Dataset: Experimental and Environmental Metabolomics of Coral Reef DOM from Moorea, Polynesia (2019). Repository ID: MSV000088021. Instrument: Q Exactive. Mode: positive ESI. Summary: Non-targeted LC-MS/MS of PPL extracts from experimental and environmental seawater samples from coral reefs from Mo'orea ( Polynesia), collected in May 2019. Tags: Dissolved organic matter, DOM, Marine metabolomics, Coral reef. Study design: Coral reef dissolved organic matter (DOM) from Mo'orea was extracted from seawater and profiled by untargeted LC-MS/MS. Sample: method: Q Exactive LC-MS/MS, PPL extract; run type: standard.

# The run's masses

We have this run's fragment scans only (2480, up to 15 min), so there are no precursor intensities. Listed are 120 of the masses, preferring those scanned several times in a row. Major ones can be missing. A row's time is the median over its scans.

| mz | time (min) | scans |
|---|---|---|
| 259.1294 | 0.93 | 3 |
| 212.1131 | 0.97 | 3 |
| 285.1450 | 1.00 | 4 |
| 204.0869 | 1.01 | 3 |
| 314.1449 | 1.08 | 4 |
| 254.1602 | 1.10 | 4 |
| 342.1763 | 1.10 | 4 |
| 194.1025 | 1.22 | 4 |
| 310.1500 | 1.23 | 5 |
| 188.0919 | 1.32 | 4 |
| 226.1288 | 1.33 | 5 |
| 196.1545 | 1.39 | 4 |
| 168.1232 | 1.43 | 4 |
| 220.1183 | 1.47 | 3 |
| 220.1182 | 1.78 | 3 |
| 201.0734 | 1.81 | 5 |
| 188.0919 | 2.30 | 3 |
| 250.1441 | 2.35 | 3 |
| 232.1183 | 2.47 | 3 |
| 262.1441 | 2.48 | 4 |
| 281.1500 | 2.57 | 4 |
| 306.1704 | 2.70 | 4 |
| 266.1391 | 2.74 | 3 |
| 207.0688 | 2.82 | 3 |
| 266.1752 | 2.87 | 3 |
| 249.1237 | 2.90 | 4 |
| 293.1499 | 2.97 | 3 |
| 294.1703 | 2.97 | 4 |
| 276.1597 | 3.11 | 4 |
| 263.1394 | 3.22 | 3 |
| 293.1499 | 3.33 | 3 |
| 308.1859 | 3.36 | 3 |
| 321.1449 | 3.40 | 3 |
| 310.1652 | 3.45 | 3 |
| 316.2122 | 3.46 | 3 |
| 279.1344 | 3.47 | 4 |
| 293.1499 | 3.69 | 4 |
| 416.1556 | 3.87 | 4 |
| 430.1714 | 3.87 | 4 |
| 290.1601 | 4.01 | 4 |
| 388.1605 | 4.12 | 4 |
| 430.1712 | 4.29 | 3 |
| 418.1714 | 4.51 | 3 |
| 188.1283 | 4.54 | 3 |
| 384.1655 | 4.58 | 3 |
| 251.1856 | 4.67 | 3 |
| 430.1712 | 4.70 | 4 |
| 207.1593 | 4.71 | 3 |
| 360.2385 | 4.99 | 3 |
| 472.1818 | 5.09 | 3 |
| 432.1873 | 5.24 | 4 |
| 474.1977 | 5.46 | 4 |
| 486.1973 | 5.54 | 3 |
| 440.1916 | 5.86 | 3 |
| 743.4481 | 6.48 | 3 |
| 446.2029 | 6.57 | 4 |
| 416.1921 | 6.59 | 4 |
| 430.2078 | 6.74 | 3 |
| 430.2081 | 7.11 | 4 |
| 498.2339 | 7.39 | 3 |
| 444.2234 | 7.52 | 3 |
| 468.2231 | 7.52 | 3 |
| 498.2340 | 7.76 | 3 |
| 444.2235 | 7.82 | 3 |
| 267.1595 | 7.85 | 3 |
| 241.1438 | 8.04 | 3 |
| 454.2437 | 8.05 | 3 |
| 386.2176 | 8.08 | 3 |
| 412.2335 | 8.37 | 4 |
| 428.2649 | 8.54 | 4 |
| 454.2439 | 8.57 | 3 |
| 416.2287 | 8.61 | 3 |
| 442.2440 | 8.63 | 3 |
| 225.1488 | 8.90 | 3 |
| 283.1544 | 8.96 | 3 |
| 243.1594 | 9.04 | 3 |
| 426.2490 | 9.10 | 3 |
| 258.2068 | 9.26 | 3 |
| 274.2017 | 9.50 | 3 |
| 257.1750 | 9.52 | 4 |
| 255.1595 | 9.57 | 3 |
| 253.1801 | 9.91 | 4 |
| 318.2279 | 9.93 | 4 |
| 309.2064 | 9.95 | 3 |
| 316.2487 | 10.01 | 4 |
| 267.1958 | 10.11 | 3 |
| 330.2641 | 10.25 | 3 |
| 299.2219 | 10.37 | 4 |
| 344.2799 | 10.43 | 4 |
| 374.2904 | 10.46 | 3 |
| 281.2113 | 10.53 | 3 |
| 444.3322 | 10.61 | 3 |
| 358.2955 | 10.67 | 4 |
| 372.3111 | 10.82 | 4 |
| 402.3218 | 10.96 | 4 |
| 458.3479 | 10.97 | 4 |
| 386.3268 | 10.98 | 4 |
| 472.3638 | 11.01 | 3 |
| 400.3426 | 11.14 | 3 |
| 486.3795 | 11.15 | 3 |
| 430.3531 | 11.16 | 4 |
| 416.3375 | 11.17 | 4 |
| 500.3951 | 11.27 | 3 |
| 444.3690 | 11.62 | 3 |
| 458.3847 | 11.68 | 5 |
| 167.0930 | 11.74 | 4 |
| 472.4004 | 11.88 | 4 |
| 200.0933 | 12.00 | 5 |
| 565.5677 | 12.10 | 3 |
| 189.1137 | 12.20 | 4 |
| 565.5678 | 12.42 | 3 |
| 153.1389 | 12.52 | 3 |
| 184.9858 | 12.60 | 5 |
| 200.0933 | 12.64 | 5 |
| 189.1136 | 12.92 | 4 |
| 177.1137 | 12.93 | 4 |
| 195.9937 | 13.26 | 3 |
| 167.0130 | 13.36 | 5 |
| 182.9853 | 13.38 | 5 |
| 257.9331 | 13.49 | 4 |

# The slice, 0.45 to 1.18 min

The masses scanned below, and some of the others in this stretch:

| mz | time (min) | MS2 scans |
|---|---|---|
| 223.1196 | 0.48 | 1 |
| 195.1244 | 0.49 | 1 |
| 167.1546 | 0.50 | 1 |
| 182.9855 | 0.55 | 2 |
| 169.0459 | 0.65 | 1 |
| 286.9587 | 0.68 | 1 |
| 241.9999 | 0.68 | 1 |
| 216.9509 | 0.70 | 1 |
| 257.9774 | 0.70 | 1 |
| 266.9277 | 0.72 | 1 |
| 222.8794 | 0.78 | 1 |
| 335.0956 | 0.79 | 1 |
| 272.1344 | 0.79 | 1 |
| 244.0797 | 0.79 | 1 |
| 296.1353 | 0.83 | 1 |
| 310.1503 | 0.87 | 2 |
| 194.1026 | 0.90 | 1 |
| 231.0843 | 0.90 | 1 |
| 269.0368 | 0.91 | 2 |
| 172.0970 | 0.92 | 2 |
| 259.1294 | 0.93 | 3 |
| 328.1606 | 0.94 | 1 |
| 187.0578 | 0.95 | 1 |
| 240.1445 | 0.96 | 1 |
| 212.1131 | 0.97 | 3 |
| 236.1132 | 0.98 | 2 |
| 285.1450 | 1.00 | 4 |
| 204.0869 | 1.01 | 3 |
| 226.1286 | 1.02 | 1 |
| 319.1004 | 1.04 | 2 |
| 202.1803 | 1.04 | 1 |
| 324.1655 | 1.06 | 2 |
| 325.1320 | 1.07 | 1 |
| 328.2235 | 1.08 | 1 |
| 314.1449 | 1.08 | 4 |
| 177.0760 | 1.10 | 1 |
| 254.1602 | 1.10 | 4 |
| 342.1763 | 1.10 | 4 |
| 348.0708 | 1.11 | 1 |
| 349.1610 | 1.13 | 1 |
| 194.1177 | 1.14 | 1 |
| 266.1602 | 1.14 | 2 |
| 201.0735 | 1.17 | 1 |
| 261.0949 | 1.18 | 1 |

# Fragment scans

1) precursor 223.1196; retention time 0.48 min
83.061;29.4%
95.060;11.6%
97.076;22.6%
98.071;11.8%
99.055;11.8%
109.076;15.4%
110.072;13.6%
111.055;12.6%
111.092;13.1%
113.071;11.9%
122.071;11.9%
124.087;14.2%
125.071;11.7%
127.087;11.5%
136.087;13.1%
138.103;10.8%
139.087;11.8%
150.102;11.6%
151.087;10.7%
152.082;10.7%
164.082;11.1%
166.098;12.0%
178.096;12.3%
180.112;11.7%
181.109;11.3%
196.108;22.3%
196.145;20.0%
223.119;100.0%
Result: Candidate ion formulas, none certain: C10H15N4O2+, score 0.87. Under C10H15N4O2+: fragments: 196.108 C9H14N3O2+, 124.087 C6H10N3+, 110.072 C5H8N3+, 109.076 C6H9N2+, 97.076 C5H9N2+, 83.061 C4H7N2+. Losses from the precursor: HCN to 196.108, C2H2O to 181.109.

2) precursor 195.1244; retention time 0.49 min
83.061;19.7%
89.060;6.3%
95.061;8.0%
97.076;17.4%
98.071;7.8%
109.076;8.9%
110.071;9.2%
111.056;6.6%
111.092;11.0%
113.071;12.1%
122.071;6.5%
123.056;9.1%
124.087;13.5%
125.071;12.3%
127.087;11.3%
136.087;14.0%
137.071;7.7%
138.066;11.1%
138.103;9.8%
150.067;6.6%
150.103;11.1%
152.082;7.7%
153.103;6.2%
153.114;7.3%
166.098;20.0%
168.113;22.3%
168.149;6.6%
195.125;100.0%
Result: Best ion formula, uncertain: C9H15N4O+. The call may need more than this one scan. Estimated probability 0.78.

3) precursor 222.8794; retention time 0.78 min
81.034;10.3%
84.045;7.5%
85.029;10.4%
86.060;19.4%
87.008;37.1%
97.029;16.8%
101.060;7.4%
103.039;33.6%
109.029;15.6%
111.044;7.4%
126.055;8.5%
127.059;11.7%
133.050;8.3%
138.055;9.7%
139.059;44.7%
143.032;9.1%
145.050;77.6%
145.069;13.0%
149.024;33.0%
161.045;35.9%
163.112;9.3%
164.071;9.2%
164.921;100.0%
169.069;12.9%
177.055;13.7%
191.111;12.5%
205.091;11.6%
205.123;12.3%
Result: Unknown.

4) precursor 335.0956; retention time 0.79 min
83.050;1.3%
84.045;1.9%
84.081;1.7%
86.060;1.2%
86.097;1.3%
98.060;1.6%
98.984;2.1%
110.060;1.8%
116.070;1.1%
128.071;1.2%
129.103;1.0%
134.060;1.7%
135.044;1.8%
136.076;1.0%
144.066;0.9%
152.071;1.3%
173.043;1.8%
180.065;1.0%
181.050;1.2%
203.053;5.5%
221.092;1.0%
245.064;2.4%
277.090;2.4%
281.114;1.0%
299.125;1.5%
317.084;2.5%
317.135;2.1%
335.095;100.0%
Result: Losses from the precursor: H2O to 317.084, C5H8O4 to 203.053, C6H10O5 to 173.043. Fragments with one fitting formula: 152.071 C8H10NO2+, 110.060 C6H8NO+, 98.060 C5H8NO+, 84.081 C5H10N+, 84.045 C4H6NO+.

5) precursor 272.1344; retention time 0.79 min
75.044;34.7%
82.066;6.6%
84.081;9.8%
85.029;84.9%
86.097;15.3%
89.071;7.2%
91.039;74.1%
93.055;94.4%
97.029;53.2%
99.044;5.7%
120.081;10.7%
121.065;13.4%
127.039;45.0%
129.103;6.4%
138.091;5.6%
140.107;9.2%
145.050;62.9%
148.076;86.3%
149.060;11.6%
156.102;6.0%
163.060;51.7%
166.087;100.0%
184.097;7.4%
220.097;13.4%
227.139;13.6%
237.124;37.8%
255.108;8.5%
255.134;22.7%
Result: Assigned ions: 93.055 C3H9O3+, 85.029 C4H5O2+. Best ion formula, uncertain: C9H22NO8+. Estimated probability 0.66.
Structure candidates for C9H18O8 [M+NH4]+, most likely first:
- OCC(O)COC1OC(CO)C(O)C(O)C1O: 0.46
- 2-(alpha-galactosyl)glycerol, OCC(CO)OC1OC(CO)C(O)C(O)C1O: 0.05
- none of these: 0.49

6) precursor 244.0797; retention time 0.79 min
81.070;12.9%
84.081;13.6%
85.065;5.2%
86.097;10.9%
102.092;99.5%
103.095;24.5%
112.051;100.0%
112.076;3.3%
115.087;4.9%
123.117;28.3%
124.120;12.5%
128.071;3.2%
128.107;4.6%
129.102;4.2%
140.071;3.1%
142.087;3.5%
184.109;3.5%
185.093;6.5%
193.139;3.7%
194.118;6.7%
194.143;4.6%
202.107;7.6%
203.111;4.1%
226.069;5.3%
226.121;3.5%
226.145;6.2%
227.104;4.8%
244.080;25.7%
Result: Ion formula C8H15NNaO6+; adduct and structure open. A better scan would help confirm this.

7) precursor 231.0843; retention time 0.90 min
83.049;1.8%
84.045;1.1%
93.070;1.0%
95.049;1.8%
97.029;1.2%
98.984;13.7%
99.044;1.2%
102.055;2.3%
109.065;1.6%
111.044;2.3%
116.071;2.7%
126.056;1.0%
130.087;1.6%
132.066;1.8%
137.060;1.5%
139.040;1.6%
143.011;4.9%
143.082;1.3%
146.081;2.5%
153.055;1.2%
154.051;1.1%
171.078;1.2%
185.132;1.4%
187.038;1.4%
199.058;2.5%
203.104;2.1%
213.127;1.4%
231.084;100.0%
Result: C8H16NaO6+; most likely C8H16O6 as [M+Na]+. No structure assigned. A better scan would help confirm this. Estimated probability 0.79.

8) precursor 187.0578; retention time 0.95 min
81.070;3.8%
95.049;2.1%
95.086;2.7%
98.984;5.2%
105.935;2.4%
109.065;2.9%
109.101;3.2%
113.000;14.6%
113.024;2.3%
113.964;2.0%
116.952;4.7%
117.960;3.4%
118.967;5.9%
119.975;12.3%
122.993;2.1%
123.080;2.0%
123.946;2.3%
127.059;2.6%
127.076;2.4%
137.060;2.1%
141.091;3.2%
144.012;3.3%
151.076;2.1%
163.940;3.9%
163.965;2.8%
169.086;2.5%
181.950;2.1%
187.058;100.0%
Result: Best ion formula, uncertain: C6H12NaO5+. A better scan would help confirm this.

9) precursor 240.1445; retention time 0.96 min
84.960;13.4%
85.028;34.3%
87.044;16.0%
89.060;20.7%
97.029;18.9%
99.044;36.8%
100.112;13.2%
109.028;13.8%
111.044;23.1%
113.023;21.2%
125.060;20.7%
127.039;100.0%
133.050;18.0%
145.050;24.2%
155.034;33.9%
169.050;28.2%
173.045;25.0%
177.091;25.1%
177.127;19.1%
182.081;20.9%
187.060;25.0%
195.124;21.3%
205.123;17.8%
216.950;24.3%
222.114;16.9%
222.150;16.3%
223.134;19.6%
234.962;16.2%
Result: Best ion formula, uncertain: C9H22NO6+. The call may need more than this one scan. Estimated probability 0.80.

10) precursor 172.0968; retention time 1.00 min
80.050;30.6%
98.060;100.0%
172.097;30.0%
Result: Assigned product ions: 98.060 C5H8NO+, 80.050 C5H6N+. C8H14NO3+; most likely C8H13NO3 as [M+H]+. No structure assigned. Estimated probability 0.78.

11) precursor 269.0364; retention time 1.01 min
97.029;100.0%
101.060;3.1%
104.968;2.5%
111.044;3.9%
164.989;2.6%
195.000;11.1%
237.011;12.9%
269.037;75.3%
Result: Candidate ion formulas, none certain: C16H10ClO2+, score 0.60; C15H10O3P+, score 0.34. Losses from the precursor: CH4O to 237.011.

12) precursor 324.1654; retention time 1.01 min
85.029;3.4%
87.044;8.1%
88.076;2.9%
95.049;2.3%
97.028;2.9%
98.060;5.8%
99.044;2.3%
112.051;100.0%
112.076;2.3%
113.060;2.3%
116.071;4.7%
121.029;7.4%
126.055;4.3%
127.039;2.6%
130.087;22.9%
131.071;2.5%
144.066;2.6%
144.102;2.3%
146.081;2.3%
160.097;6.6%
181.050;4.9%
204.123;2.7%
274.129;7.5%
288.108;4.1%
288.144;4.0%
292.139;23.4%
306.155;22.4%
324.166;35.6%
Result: Ion formula C13H26NO8+; adduct and structure open. A better scan would help confirm this.

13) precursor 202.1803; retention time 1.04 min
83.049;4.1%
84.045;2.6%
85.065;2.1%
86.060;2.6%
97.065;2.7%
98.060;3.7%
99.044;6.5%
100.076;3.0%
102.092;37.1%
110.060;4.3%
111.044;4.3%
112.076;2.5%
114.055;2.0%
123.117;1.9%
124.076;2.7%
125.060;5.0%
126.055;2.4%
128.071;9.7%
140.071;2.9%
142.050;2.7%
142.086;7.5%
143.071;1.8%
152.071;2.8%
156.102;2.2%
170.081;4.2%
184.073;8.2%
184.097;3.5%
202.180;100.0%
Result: Fragments: 102.092 C5H12NO+, 99.044 C5H7O2+, 83.049 C5H7O+. [M+H]+ of C11H23NO2; a weak lead is 4-Hydroxy-1-(2-hydroxyethyl)-2,2,6,6-tetramethylpiperidine, CC1(C)CC(O)CC(C)(C)N1CCO or something close to it. Estimated probability 0.55.
Structure candidates for C11H23NO2 [M+H]+, most likely first:
- 4-Hydroxy-1-(2-hydroxyethyl)-2,2,6,6-tetramethylpiperidine, CC1(C)CC(O)CC(C)(C)N1CCO: 0.28
- none of these: 0.72

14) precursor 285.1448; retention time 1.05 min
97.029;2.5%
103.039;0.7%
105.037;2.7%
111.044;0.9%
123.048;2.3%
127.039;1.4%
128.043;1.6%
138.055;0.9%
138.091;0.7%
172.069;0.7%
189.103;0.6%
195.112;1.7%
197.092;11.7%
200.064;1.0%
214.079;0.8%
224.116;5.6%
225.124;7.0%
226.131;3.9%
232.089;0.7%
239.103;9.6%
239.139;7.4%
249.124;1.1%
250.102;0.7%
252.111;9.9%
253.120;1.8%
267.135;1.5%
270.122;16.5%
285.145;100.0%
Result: Peaks explained: 239.103 C11H15N2O4+, 197.092 C9H13N2O3+. [M+H]+ of C13H20N2O5, probably Palythene, CC=CNC1=C(OC)C(=NCC(=O)O)CC(O)(CO)C1. Estimated probability 0.74.
Structure candidates for C13H20N2O5 [M+H]+, most likely first:
- Palythene, CC=CNC1=C(OC)C(=NCC(=O)O)CC(O)(CO)C1: 0.74
- none of these: 0.26

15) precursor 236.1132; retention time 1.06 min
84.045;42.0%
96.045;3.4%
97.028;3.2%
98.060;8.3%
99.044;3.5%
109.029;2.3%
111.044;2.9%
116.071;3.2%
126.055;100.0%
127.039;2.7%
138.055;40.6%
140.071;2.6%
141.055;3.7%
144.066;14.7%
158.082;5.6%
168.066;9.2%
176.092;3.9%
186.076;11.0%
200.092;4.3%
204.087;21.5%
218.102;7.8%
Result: Peaks explained: 138.055 C7H8NO2+, 126.055 C6H8NO2+, 84.045 C4H6NO+. [M+H]+ of C9H17NO6; probably Methyl 2-acetamido-2-deoxy-glucopyranoside, COC1OC(CO)C(O)C(O)C1NC(C)=O or a near isomer. Estimated probability 0.77.

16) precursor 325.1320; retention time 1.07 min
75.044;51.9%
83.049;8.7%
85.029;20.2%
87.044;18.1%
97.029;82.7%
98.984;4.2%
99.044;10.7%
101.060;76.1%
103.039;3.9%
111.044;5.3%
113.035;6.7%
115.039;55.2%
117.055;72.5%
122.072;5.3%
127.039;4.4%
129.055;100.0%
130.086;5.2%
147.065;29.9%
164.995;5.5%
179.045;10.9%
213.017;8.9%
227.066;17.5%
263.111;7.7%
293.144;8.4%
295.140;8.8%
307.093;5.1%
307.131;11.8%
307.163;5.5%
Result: Candidate ion formulas, none certain: C13H25O7S+, score 0.25; C15H22N2O4P+, score 0.14. Fragments with one fitting formula: 129.055 C6H9O3+, 117.055 C5H9O3+, 115.039 C5H7O3+, 101.060 C5H9O2+, 97.029 C5H5O2+.

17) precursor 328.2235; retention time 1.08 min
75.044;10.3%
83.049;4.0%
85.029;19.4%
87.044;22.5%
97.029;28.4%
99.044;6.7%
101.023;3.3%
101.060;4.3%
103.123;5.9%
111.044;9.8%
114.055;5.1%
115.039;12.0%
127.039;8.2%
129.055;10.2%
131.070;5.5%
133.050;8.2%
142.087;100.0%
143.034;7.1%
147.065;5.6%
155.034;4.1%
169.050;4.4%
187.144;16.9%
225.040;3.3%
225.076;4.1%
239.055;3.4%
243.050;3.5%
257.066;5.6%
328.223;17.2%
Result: Assigned product ions: 187.144 C9H19N2O2+, 142.087 C7H12NO2+, 115.039 C5H7O3+, 97.029 C5H5O2+, 87.044 C4H7O2+, 85.029 C4H5O2+. C16H30N3O4+; most likely C16H29N3O4 as [M+H]+. No structure assigned. Estimated probability 0.72.

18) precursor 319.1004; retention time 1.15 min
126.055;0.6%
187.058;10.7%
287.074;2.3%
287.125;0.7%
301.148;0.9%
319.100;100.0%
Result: Assigned ions: 287.074 C10H16NaO8+, 187.058 C6H12NaO5+. C11H20NaO9+; most likely C11H20O9 as [M+Na]+. No structure assigned. Estimated probability 0.72.
Structure candidates for C11H20O9 [M+Na]+, most likely first:
- COC1OC(CO)C(OC2OC(CO)C(O)C2O)C1O: 0.26
- COC1OC(COC2OC(CO)C(O)C2O)C(O)C1O: 0.20
- COC1OC(CO)C(O)C1OC1OC(CO)C(O)C1O: 0.10
- COC1OCC(O)C(O)C1OC1OCC(O)C(O)C1O: 0.09
- COC1C(CO)OC(O)C1OC1OCC(O)C(O)C1O: 0.08
- none of these: 0.27

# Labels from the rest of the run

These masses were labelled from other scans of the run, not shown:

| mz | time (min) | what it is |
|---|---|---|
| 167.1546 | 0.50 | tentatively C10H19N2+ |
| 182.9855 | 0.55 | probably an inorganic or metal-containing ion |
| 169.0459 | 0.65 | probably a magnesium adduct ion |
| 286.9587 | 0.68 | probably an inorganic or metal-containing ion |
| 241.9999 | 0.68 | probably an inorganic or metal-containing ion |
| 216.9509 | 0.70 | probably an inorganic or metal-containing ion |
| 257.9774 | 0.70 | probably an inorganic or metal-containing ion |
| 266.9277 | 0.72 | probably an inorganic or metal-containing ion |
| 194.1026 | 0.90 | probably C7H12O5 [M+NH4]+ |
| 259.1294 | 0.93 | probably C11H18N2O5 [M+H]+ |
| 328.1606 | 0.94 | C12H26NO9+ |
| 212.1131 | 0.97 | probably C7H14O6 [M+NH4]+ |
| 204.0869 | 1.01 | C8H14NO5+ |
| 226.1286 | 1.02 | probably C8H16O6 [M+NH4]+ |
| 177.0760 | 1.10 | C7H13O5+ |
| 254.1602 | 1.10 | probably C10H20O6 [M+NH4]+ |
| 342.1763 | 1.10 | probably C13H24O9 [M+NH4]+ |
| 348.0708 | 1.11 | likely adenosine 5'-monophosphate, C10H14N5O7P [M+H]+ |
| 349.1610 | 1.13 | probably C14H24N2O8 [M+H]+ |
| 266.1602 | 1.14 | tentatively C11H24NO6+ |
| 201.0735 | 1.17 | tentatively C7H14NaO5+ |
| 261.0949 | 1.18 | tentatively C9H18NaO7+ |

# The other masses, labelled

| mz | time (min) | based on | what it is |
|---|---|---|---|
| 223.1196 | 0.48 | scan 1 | unknown |
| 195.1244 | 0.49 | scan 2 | tentatively C9H15N4O+ |
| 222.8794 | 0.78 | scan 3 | unknown |
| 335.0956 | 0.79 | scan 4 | unknown |
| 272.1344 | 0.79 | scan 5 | tentatively C9H22NO8+ |
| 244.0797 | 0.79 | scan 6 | probably C8H15NNaO6+ |
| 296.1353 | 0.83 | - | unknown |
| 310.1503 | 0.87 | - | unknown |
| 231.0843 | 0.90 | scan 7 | probably C8H16O6 [M+Na]+ |
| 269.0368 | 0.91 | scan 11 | unknown |
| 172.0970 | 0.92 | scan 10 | probably C8H13NO3 [M+H]+ |
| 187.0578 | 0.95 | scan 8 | tentatively C6H12NaO5+ |
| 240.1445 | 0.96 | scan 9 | tentatively C9H22NO6+ |
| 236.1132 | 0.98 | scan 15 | likely Methyl 2-acetamido-2-deoxy-glucopyranoside or an isomer, C9H17NO6 [M+H]+ |
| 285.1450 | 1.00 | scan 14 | likely Palythene, C13H20N2O5 [M+H]+ |
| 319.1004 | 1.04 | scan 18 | probably C11H20O9 [M+Na]+ |
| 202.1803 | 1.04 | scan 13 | tentatively 4-Hydroxy-1-(2-hydroxyethyl)-2,2,6,6-tetramethylpiperidine or an isomer, C11H23NO2 [M+H]+, usually a lab contaminant |
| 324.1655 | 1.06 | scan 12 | probably C13H26NO8+ |
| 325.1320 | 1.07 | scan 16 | unknown |
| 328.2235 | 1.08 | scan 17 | probably C16H29N3O4 [M+H]+ |
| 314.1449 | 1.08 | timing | probably [M+NH4]+ of the molecule that gives 319.1004 (C11H20O9) |
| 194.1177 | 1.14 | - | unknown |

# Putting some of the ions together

- At 1.04 min, 2 masses probably come from one molecule, C11H20O9: 319.1004 [M+Na]+ and 314.1449 [M+NH4]+.